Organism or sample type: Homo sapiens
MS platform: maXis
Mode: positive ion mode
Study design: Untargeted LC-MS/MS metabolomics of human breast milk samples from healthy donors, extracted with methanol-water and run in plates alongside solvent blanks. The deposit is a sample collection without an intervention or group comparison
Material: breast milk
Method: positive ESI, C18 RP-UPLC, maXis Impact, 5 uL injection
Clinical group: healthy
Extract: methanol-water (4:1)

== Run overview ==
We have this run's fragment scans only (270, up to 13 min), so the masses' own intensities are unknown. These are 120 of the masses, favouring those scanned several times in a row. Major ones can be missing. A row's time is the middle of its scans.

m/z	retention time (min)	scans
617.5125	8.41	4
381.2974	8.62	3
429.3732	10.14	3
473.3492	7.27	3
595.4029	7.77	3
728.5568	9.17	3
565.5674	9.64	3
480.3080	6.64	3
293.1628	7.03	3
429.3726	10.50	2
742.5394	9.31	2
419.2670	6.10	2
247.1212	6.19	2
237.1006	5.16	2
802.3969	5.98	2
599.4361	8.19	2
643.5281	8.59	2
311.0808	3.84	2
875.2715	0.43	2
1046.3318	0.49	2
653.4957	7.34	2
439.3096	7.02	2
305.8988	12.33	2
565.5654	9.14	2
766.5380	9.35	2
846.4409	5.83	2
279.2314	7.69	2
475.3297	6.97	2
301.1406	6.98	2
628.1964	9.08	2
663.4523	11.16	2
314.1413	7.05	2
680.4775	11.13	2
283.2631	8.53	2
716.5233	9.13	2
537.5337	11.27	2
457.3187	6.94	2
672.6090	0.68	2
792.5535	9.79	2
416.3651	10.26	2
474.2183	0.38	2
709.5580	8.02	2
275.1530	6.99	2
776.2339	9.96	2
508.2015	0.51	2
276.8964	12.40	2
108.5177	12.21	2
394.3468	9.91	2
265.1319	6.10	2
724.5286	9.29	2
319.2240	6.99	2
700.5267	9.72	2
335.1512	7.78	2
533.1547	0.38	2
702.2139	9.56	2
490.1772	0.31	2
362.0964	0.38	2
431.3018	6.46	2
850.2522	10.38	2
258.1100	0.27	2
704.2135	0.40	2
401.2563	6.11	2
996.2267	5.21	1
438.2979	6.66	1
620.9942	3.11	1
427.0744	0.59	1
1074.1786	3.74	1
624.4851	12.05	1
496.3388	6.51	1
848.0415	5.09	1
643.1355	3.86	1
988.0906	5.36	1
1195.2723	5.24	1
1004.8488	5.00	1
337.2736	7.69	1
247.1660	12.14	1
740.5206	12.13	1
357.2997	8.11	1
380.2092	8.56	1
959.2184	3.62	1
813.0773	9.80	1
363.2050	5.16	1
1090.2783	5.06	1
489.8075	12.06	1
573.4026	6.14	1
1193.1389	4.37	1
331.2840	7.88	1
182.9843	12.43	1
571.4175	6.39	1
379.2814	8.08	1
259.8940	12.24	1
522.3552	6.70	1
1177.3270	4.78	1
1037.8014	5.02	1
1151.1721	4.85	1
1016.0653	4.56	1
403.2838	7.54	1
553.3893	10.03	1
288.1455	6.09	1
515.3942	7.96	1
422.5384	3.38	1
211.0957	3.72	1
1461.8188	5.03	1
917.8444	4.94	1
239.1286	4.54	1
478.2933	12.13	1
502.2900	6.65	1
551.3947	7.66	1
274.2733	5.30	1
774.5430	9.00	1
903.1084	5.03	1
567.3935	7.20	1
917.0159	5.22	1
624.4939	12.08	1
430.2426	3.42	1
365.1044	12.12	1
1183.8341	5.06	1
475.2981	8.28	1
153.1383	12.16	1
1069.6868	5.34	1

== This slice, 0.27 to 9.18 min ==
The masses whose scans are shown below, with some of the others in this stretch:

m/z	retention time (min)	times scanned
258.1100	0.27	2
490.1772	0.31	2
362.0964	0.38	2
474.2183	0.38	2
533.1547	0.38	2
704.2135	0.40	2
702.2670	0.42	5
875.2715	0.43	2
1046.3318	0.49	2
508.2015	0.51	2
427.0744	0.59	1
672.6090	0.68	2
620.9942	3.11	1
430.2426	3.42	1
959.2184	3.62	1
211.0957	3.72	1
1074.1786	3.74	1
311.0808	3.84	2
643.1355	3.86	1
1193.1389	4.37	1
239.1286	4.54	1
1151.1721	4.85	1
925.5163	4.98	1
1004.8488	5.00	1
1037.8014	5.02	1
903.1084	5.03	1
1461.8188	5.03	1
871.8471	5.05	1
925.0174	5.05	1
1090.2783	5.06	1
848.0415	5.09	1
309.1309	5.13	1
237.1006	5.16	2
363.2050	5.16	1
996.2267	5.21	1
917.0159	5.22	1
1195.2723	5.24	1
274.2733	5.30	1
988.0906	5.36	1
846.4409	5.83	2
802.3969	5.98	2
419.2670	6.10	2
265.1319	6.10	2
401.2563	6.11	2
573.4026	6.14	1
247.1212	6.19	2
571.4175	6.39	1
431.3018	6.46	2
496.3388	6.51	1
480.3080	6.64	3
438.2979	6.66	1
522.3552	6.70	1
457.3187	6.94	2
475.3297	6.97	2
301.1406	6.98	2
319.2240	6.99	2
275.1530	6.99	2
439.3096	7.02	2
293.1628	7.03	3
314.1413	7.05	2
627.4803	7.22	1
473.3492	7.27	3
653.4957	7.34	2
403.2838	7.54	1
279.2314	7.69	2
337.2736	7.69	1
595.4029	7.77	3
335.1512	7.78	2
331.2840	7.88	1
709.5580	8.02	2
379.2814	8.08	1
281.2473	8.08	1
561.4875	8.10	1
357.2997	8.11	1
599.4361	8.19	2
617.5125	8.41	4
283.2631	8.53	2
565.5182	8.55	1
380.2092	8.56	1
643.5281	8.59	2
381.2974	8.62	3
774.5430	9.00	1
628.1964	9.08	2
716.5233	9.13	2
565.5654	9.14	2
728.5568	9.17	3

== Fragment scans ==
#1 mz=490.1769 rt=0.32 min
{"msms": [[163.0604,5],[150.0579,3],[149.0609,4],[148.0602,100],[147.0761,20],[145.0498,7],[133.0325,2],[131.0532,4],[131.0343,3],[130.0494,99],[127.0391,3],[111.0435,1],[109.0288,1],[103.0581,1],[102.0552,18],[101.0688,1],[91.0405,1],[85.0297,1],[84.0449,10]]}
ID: Probably not a sample metabolite as such: magnesium adduct ion, MgC17H30N4O11+. (p = 0.56)

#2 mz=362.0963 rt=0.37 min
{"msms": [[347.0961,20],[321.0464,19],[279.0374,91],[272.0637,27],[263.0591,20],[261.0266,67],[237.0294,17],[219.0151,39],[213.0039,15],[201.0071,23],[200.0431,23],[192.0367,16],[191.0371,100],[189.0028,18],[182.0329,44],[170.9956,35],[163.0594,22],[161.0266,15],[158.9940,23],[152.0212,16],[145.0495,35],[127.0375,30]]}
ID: Mass differences fit C6H10O5 to 200.0431, C6H12O6 to 182.0329.

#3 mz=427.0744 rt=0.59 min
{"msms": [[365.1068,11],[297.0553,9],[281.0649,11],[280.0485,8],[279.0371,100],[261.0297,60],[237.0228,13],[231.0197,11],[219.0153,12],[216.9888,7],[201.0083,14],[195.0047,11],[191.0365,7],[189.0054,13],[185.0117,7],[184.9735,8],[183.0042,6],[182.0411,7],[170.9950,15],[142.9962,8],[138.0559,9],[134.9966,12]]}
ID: Not annotated.

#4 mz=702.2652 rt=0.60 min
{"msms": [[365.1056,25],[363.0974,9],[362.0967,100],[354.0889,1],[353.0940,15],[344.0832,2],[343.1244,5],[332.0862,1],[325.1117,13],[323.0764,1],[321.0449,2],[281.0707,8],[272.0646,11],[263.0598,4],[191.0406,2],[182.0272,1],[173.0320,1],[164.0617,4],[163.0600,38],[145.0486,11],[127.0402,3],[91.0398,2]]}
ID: Formula candidates: C37H40N3O11+, score 0.09.

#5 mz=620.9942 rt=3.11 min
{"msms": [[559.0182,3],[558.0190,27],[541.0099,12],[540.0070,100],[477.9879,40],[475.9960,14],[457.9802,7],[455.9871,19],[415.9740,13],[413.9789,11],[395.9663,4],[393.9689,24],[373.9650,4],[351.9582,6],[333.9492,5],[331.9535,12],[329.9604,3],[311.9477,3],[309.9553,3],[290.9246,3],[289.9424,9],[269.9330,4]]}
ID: Reads as inorganic or metal-containing ion. (p = 0.80)

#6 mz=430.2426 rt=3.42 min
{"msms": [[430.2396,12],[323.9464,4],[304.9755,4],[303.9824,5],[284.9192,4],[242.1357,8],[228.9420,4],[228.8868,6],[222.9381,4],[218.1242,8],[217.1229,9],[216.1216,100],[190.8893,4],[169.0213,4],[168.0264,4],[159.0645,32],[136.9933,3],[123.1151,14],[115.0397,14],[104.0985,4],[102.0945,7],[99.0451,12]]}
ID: Tentative composition C21H36NO8+. This scan alone may not settle the call.

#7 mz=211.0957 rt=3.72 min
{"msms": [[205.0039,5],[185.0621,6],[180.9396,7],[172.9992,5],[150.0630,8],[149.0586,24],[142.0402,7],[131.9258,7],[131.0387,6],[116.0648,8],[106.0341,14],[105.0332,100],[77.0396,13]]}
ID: [M+H]+ of C11H14O4, probably 2-(2-Hydroxyethoxy)ethyl benzoate, O=C(OCCOCCO)c1ccccc1. (p = 0.71). Likely class: Benzene and substituted derivatives. This scan alone may not settle the call.
Peak formulas, by exact mass: m/z 105.0332 C7H5O+ benzoyl | m/z 77.0396 C6H5+ phenyl
Chance of each structure for C11H14O4 [M+H]+: 2-(2-Hydroxyethoxy)ethyl benzoate, O=C(OCCOCCO)c1ccccc1 71% | not listed 29%

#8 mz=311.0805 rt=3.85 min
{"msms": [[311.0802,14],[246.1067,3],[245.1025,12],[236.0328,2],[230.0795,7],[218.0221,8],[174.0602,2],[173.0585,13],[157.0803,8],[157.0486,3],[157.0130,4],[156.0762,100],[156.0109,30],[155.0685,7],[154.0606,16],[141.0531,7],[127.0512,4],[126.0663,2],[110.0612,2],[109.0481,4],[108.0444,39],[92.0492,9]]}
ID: [M+H]+ of C12H14N4O4S, probably Sulfadimethoxine, COc1cc(NS(=O)(=O)c2ccc(N)cc2)nc(OC)n1. (p = 0.79). Likely class: Benzene and substituted derivatives.
Peak formulas, by exact mass: m/z 311.0802 C12H15N4O4S+ precursor | m/z 245.1025 C12H13N4O2+ | m/z 218.0221 C6H8N3O4S+ (*S(=O)(=O)Nc1cc(OC)nc(OC)n1) | m/z 173.0585 C9H7N3O+• | m/z 156.0762 C6H10N3O2+ (*Nc1cc(OC)nc(OC)n1) | m/z 156.0109 C6H6NO2S+ (*S(=O)(=O)c1ccc(N)cc1) | m/z 154.0606 C6H8N3O2+ (*Nc1cc(OC)nc(OC)n1) | m/z 108.0444 C6H6NO+ | m/z 92.0492 C6H6N+ (*c1ccc(N)cc1)
Chance of each structure for C12H14N4O4S [M+H]+: Sulfadimethoxine, COc1cc(NS(=O)(=O)c2ccc(N)cc2)nc(OC)n1 79% | sulphamoprine, COc1cc(OC)nc(NS(=O)(=O)c2ccc(N)cc2)n1 9% | Sulfadoxine, COc1ncnc(NS(=O)(=O)c2ccc(N)cc2)c1OC 5% | not listed 7%

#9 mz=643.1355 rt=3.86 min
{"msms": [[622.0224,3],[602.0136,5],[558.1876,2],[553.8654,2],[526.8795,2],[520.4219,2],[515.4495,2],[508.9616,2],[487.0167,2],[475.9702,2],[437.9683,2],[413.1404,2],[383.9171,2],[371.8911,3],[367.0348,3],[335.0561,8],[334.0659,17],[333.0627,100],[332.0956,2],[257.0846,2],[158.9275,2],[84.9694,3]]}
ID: Elutes with scan 8, and together they fit one molecule, C12H14N4O4S, as [M+H]+ there and [2M+Na]+ here. The ion is then C24H28N8NaO8S2+.

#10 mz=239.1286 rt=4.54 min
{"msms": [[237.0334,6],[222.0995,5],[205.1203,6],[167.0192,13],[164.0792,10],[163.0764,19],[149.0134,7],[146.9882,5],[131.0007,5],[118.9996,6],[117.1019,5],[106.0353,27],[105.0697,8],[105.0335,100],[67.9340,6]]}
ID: Ion C13H19O4+, likely [M+H]+ of C13H18O4; structure open. (p = 0.75). Likely class: Benzene and substituted derivatives. This scan alone may not settle the call.
Peak formulas, by exact mass: m/z 105.0697 C8H9+ | m/z 105.0335 C7H5O+
Chance of each structure for C13H18O4 [M+H]+: 1-(2-hydroxypropoxy)propan-2-yl benzoate, CC(O)COCC(C)OC(=O)c1ccccc1 6% | 2-(2-hydroxypropoxy)propyl benzoate, CC(O)COC(C)COC(=O)c1ccccc1 5% | 3-(3-hydroxypropoxy)propyl benzoate, O=C(OCCCOCCCO)c1ccccc1 4% | not listed 85%

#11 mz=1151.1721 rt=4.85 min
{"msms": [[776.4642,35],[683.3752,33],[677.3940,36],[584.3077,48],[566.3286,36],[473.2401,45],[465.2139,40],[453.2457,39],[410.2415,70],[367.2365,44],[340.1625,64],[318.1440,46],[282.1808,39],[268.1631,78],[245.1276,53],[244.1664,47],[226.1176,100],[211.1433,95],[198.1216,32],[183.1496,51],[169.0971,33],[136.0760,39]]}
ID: Fragments with one fitting formula: 136.0760 C8H10NO+.

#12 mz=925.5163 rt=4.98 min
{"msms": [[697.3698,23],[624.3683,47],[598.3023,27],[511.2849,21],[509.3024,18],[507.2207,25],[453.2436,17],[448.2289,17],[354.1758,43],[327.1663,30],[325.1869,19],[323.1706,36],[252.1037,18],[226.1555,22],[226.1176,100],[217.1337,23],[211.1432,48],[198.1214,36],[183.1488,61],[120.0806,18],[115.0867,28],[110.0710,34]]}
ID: Fragments with one fitting formula: 120.0806 C8H10N+, 115.0867 C5H11N2O+, 110.0710 C5H8N3+.

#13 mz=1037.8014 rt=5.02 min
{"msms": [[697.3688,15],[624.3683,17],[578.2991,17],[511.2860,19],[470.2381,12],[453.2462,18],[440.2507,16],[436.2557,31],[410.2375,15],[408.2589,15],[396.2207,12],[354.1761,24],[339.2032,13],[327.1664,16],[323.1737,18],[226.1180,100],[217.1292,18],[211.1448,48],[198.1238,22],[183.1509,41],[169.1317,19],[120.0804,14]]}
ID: Fragments with one fitting formula: 120.0804 C8H10N+.

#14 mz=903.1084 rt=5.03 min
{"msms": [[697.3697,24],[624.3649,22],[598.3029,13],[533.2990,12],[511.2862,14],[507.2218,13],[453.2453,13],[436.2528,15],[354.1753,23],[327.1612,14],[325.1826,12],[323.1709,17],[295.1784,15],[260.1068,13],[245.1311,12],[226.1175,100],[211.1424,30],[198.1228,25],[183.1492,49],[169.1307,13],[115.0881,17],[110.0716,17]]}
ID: Unassigned.

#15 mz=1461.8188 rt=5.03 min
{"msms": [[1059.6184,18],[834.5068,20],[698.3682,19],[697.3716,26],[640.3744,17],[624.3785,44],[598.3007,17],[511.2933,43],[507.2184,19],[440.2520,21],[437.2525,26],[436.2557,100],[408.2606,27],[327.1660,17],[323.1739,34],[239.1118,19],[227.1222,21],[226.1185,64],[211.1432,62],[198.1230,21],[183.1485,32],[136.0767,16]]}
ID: Unknown.

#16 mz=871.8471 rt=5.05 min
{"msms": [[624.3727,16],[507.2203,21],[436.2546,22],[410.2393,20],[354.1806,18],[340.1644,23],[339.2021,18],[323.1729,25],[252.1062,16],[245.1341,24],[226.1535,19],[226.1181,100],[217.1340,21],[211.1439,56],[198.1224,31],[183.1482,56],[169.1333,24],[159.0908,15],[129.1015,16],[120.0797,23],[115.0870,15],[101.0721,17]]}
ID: Fragments with one fitting formula: 115.0870 C5H11N2O+.

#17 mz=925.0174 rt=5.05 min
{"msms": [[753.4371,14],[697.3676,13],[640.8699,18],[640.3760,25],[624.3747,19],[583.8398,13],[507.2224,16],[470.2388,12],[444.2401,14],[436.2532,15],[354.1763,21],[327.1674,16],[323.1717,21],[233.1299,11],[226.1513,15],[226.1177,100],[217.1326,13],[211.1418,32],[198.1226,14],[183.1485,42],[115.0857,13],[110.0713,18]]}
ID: Fragments with one fitting formula: 115.0857 C5H11N2O+, 110.0713 C5H8N3+.

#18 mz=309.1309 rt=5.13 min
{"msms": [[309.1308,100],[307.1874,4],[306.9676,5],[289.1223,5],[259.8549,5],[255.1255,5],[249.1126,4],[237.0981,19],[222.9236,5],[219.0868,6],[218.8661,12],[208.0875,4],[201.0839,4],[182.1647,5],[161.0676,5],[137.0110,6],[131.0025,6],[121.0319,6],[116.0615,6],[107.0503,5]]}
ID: Tentative composition C14H22NaO6+. This ion alone may not settle the call.

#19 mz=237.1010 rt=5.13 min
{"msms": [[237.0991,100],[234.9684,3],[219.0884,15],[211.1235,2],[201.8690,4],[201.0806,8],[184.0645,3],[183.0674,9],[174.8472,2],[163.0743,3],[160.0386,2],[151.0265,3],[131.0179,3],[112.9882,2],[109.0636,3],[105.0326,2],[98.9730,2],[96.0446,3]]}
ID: Mass differences fit 2 H2O to 201.0806. Fragments with one fitting formula: 96.0446 C5H6NO+.

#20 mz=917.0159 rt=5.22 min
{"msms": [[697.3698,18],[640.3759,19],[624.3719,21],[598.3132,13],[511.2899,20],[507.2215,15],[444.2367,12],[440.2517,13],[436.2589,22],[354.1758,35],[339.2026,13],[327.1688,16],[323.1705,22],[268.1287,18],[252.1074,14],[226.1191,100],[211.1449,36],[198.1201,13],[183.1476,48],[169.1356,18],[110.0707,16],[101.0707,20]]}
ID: Fragments with one fitting formula: 110.0707 C5H8N3+, 101.0707 C4H9N2O+.

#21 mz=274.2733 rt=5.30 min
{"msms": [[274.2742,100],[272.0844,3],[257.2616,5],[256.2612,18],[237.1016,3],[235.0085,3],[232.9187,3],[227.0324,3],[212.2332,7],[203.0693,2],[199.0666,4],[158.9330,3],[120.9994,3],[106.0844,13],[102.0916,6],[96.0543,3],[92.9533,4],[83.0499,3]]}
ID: Tentative composition C16H36NO2+.

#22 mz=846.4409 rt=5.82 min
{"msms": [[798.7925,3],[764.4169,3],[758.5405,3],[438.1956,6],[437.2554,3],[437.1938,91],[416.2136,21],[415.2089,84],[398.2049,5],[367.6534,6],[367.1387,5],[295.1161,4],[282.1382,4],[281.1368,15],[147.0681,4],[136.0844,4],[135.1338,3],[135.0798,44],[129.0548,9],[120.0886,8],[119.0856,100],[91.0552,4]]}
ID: Tentative composition C48H64NO12+. This ion alone may not settle the call. (p = 0.75).
Peak formulas, by exact mass: m/z 437.1938 C26H29O6+ | m/z 367.1387 C18H23O8+ | m/z 295.1161 C15H19O6+ | m/z 135.0798 C9H11O+ | m/z 129.0548 C6H9O3+ | m/z 119.0856 C9H11+

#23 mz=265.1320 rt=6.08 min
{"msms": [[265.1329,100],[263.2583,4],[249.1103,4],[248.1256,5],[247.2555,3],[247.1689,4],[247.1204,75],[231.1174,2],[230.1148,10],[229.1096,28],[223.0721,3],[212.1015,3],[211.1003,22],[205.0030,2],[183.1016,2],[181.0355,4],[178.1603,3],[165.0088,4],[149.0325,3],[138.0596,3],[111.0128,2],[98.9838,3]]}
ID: Tentative composition C17H17N2O+. This scan alone may not settle the call.

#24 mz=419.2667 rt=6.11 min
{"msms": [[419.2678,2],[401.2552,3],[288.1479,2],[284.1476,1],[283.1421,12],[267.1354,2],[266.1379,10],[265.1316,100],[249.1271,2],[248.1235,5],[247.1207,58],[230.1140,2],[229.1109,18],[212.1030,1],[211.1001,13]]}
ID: Formula candidates: C20H40N2O5P+, score 0.08.

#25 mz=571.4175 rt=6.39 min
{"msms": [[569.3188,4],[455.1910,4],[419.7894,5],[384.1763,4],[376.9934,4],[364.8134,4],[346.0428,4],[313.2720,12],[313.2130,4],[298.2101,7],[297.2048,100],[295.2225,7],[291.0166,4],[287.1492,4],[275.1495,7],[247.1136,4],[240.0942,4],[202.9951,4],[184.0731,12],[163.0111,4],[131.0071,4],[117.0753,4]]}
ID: Ion formula C30H60NaO8+; adduct and structure open. This scan alone may not settle the call. (p = 0.96).
Peak formulas, by exact mass: m/z 313.2720 C19H37O3+ | m/z 275.1495 C13H23O6+

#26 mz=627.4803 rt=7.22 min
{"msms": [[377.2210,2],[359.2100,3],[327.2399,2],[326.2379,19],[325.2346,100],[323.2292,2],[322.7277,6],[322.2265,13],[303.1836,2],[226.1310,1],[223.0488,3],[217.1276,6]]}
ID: Ion formula C34H68NaO8+; adduct and structure open. (p = 0.99). Likely class: Glycerolipids.
Peak formulas, by exact mass: m/z 325.2346 C17H34NaO4+

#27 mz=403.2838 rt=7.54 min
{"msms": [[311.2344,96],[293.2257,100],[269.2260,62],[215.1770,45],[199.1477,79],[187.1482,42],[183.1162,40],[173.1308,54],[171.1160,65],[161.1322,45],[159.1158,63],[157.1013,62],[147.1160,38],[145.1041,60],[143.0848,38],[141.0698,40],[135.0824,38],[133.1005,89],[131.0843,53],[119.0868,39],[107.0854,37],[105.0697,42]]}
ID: Ion formula C25H39O4+; adduct and structure open. (p = 0.96).
Peak formulas, by exact mass: m/z 293.2257 C22H29+ | m/z 269.2260 C20H29+ | m/z 199.1477 C15H19+ | m/z 187.1482 C14H19+ | m/z 183.1162 C14H15+ | m/z 171.1160 C13H15+ | m/z 161.1322 C12H17+ | m/z 159.1158 C12H15+ | m/z 157.1013 C12H13+ | m/z 147.1160 C11H15+ | m/z 143.0848 C11H11+ | m/z 141.0698 C11H9+ | m/z 133.1005 C10H13+ | m/z 107.0854 C8H11+ | m/z 105.0697 C8H9+

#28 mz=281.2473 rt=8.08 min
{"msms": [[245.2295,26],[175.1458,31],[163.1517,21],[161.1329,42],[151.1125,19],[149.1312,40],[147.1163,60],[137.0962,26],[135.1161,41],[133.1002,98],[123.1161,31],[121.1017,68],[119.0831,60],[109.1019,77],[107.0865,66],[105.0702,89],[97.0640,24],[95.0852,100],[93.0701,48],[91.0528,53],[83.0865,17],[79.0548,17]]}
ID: Ion formula C18H33O2+; adduct and structure open. (p = 1.00). Likely class: Fatty Acyls.
Peak formulas, by exact mass: m/z 151.1125 C10H15O+ | m/z 147.1163 C11H15+ | m/z 137.0962 C9H13O+ | m/z 135.1161 C10H15+ | m/z 133.1002 C10H13+ | m/z 123.1161 C9H15+ | m/z 121.1017 C9H13+ | m/z 109.1019 C8H13+ | m/z 107.0865 C8H11+ | m/z 105.0702 C8H9+ | m/z 97.0640 C6H9O+ | m/z 95.0852 C7H11+ | m/z 93.0701 C7H9+ | m/z 83.0865 C6H11+ | m/z 79.0548 C6H7+

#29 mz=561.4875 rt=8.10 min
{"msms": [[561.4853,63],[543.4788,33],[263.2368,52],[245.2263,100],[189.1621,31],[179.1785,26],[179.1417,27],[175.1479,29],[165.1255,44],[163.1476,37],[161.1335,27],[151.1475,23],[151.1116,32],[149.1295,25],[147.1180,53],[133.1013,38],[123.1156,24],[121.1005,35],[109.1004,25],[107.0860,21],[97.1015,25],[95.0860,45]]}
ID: Ion formula C36H65O4+; adduct and structure open. (p = 1.00). Likely class: Fatty Acyls.
Peak formulas, by exact mass: m/z 561.4853 C36H65O4+ precursor | m/z 543.4788 C36H63O3+ | m/z 263.2368 C18H31O+ | m/z 245.2263 C18H29+ | m/z 179.1785 C13H23+ | m/z 175.1479 C13H19+ | m/z 163.1476 C12H19+ | m/z 151.1475 C11H19+ | m/z 151.1116 C10H15O+ | m/z 133.1013 C10H13+ | m/z 121.1005 C9H13+ | m/z 109.1004 C8H13+ | m/z 107.0860 C8H11+ | m/z 97.1015 C7H13+ | m/z 95.0860 C7H11+

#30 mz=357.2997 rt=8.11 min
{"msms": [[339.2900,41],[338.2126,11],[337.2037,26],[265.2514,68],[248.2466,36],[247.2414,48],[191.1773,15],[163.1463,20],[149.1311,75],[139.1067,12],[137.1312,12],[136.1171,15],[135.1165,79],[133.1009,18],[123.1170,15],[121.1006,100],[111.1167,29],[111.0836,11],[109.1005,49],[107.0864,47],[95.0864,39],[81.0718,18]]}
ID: Ion C21H41O4+, likely [M+H]+ of C21H40O4; structure open. (p = 0.94). Likely class: Glycerolipids.
Peak formulas, by exact mass: m/z 339.2900 C21H39O3+ | m/z 265.2514 C18H33O+ | m/z 247.2414 C18H31+ | m/z 135.1165 C10H15+ | m/z 133.1009 C10H13+ | m/z 123.1170 C9H15+ | m/z 121.1006 C9H13+ | m/z 111.1167 C8H15+ | m/z 109.1005 C8H13+ | m/z 107.0864 C8H11+ | m/z 95.0864 C7H11+

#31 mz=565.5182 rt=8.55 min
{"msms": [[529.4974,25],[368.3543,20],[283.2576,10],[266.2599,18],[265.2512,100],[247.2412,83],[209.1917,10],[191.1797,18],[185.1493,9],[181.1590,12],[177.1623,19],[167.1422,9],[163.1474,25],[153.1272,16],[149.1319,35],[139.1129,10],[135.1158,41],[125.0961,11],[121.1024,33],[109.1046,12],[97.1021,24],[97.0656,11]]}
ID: Ion formula C36H69O4+; adduct and structure open. (p = 1.00). Likely class: Fatty Acyls.
Peak formulas, by exact mass: m/z 529.4974 C36H65O2+ | m/z 265.2512 C18H33O+ | m/z 247.2412 C18H31+ | m/z 191.1797 C14H23+ | m/z 181.1590 C12H21O+ | m/z 167.1422 C11H19O+ | m/z 163.1474 C12H19+ | m/z 153.1272 C10H17O+ | m/z 149.1319 C11H17+ | m/z 125.0961 C8H13O+ | m/z 97.1021 C7H13+ | m/z 97.0656 C6H9O+

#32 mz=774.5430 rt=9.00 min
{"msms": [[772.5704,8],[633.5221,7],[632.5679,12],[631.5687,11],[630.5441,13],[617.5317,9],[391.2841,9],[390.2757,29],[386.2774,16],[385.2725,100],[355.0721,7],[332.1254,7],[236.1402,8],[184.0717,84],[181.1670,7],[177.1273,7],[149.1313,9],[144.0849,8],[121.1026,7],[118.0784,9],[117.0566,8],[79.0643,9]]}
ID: Ion formula C45H77NO7P+; adduct and structure open. (p = 0.99). Likely class: Glycerophospholipids.
Peak formulas, by exact mass: m/z 630.5441 C40H72NO4+ | m/z 391.2841 C24H39O4+ | m/z 390.2757 C20H41NO4P+ | m/z 355.0721 C19H16O5P+ | m/z 332.1254 C14H23NO6P+ | m/z 236.1402 C10H23NO3P+ | m/z 177.1273 C12H17O+

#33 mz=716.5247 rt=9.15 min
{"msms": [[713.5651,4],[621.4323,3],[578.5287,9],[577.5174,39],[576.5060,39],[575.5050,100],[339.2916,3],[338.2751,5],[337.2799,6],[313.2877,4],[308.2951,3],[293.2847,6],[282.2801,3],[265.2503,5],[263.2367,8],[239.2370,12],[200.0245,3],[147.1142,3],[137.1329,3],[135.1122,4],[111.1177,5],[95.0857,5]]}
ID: Fragments are those of a phosphatidylethanolamine. Mass fits PE 34:2, C39H74NO8P, as [M+H]+.
Peak formulas, by exact mass: m/z 577.5174 C37H69O4+ | m/z 575.5050 C37H67O4+ | m/z 293.2847 C20H37O+ | m/z 263.2367 C18H31O+ | m/z 239.2370 C16H31O+ | m/z 111.1177 C8H15+ | m/z 95.0857 C7H11+

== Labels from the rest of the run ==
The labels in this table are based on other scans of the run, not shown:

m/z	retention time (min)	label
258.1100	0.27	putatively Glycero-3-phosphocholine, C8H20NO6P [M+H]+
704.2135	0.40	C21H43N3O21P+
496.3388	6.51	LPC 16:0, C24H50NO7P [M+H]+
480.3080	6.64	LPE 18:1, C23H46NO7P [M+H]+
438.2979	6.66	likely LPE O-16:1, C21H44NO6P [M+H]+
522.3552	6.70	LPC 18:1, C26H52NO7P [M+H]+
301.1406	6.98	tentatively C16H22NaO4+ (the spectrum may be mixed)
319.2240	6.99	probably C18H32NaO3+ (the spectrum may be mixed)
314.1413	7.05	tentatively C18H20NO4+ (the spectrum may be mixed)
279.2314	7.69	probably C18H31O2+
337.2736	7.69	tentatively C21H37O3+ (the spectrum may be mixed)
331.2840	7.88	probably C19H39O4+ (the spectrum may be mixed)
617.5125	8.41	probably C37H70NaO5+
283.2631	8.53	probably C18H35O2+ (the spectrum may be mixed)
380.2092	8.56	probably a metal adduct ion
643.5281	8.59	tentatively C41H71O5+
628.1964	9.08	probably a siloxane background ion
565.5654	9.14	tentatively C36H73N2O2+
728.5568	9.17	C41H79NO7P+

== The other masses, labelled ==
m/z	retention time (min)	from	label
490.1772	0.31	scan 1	probably a magnesium adduct ion
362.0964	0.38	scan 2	not assigned
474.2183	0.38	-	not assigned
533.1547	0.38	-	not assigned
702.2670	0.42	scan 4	not assigned
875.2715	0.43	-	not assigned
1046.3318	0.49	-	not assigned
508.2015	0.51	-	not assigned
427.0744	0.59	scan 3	not assigned
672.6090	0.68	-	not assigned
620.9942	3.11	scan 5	probably an inorganic or metal-containing ion
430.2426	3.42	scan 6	tentatively C21H36NO8+
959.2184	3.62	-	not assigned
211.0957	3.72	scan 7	likely 2-(2-Hydroxyethoxy)ethyl benzoate, C11H14O4 [M+H]+, usually a lab contaminant
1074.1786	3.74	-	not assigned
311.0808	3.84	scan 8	likely Sulfadimethoxine, C12H14N4O4S [M+H]+, often an added standard
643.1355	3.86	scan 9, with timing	probably [2M+Na]+ of the molecule that gives 311.0808 (likely Sulfadimethoxine), often an added standard
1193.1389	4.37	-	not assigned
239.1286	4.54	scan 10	probably C13H18O4 [M+H]+
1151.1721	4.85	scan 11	not assigned
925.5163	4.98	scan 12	not assigned
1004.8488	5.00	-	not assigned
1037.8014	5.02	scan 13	not assigned
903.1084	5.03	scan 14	not assigned
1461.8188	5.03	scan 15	not assigned
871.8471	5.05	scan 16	not assigned
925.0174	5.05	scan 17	not assigned
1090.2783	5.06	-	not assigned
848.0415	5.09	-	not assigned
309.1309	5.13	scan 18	tentatively C14H22NaO6+
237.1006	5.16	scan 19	not assigned
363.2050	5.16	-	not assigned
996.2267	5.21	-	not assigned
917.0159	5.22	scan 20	not assigned
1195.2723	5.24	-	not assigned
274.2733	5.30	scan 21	tentatively C16H36NO2+
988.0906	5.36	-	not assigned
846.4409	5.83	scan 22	tentatively C48H64NO12+
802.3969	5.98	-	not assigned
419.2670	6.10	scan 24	not assigned
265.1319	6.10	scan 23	tentatively C17H17N2O+
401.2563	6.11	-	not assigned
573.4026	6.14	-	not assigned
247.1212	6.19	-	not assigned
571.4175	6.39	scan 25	probably C30H60NaO8+
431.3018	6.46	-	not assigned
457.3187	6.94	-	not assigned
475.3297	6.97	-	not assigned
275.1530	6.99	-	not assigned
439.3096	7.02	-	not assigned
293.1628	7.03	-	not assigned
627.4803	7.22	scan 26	C34H68NaO8+
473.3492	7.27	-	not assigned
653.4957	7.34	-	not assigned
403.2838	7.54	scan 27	C25H39O4+
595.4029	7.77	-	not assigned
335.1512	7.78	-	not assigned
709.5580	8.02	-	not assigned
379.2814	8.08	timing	probably [M+Na]+ of the molecule that gives 357.2997 (C21H40O4)
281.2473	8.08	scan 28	C18H33O2+
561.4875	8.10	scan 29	C36H65O4+
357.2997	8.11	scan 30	probably C21H40O4 [M+H]+
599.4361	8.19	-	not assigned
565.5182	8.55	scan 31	C36H69O4+
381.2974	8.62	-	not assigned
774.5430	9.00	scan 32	C45H77NO7P+
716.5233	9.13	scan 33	PE 34:2, C39H74NO8P [M+H]+

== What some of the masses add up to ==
- At 3.84 min, 2 masses probably come from one molecule, likely Sulfadimethoxine (C12H14N4O4S), often an added standard: 311.0808 [M+H]+ and 643.1355 [2M+Na]+.
- At 8.11 min, 2 masses probably come from one molecule, C21H40O4: 357.2997 [M+H]+ and 379.2814 [M+Na]+.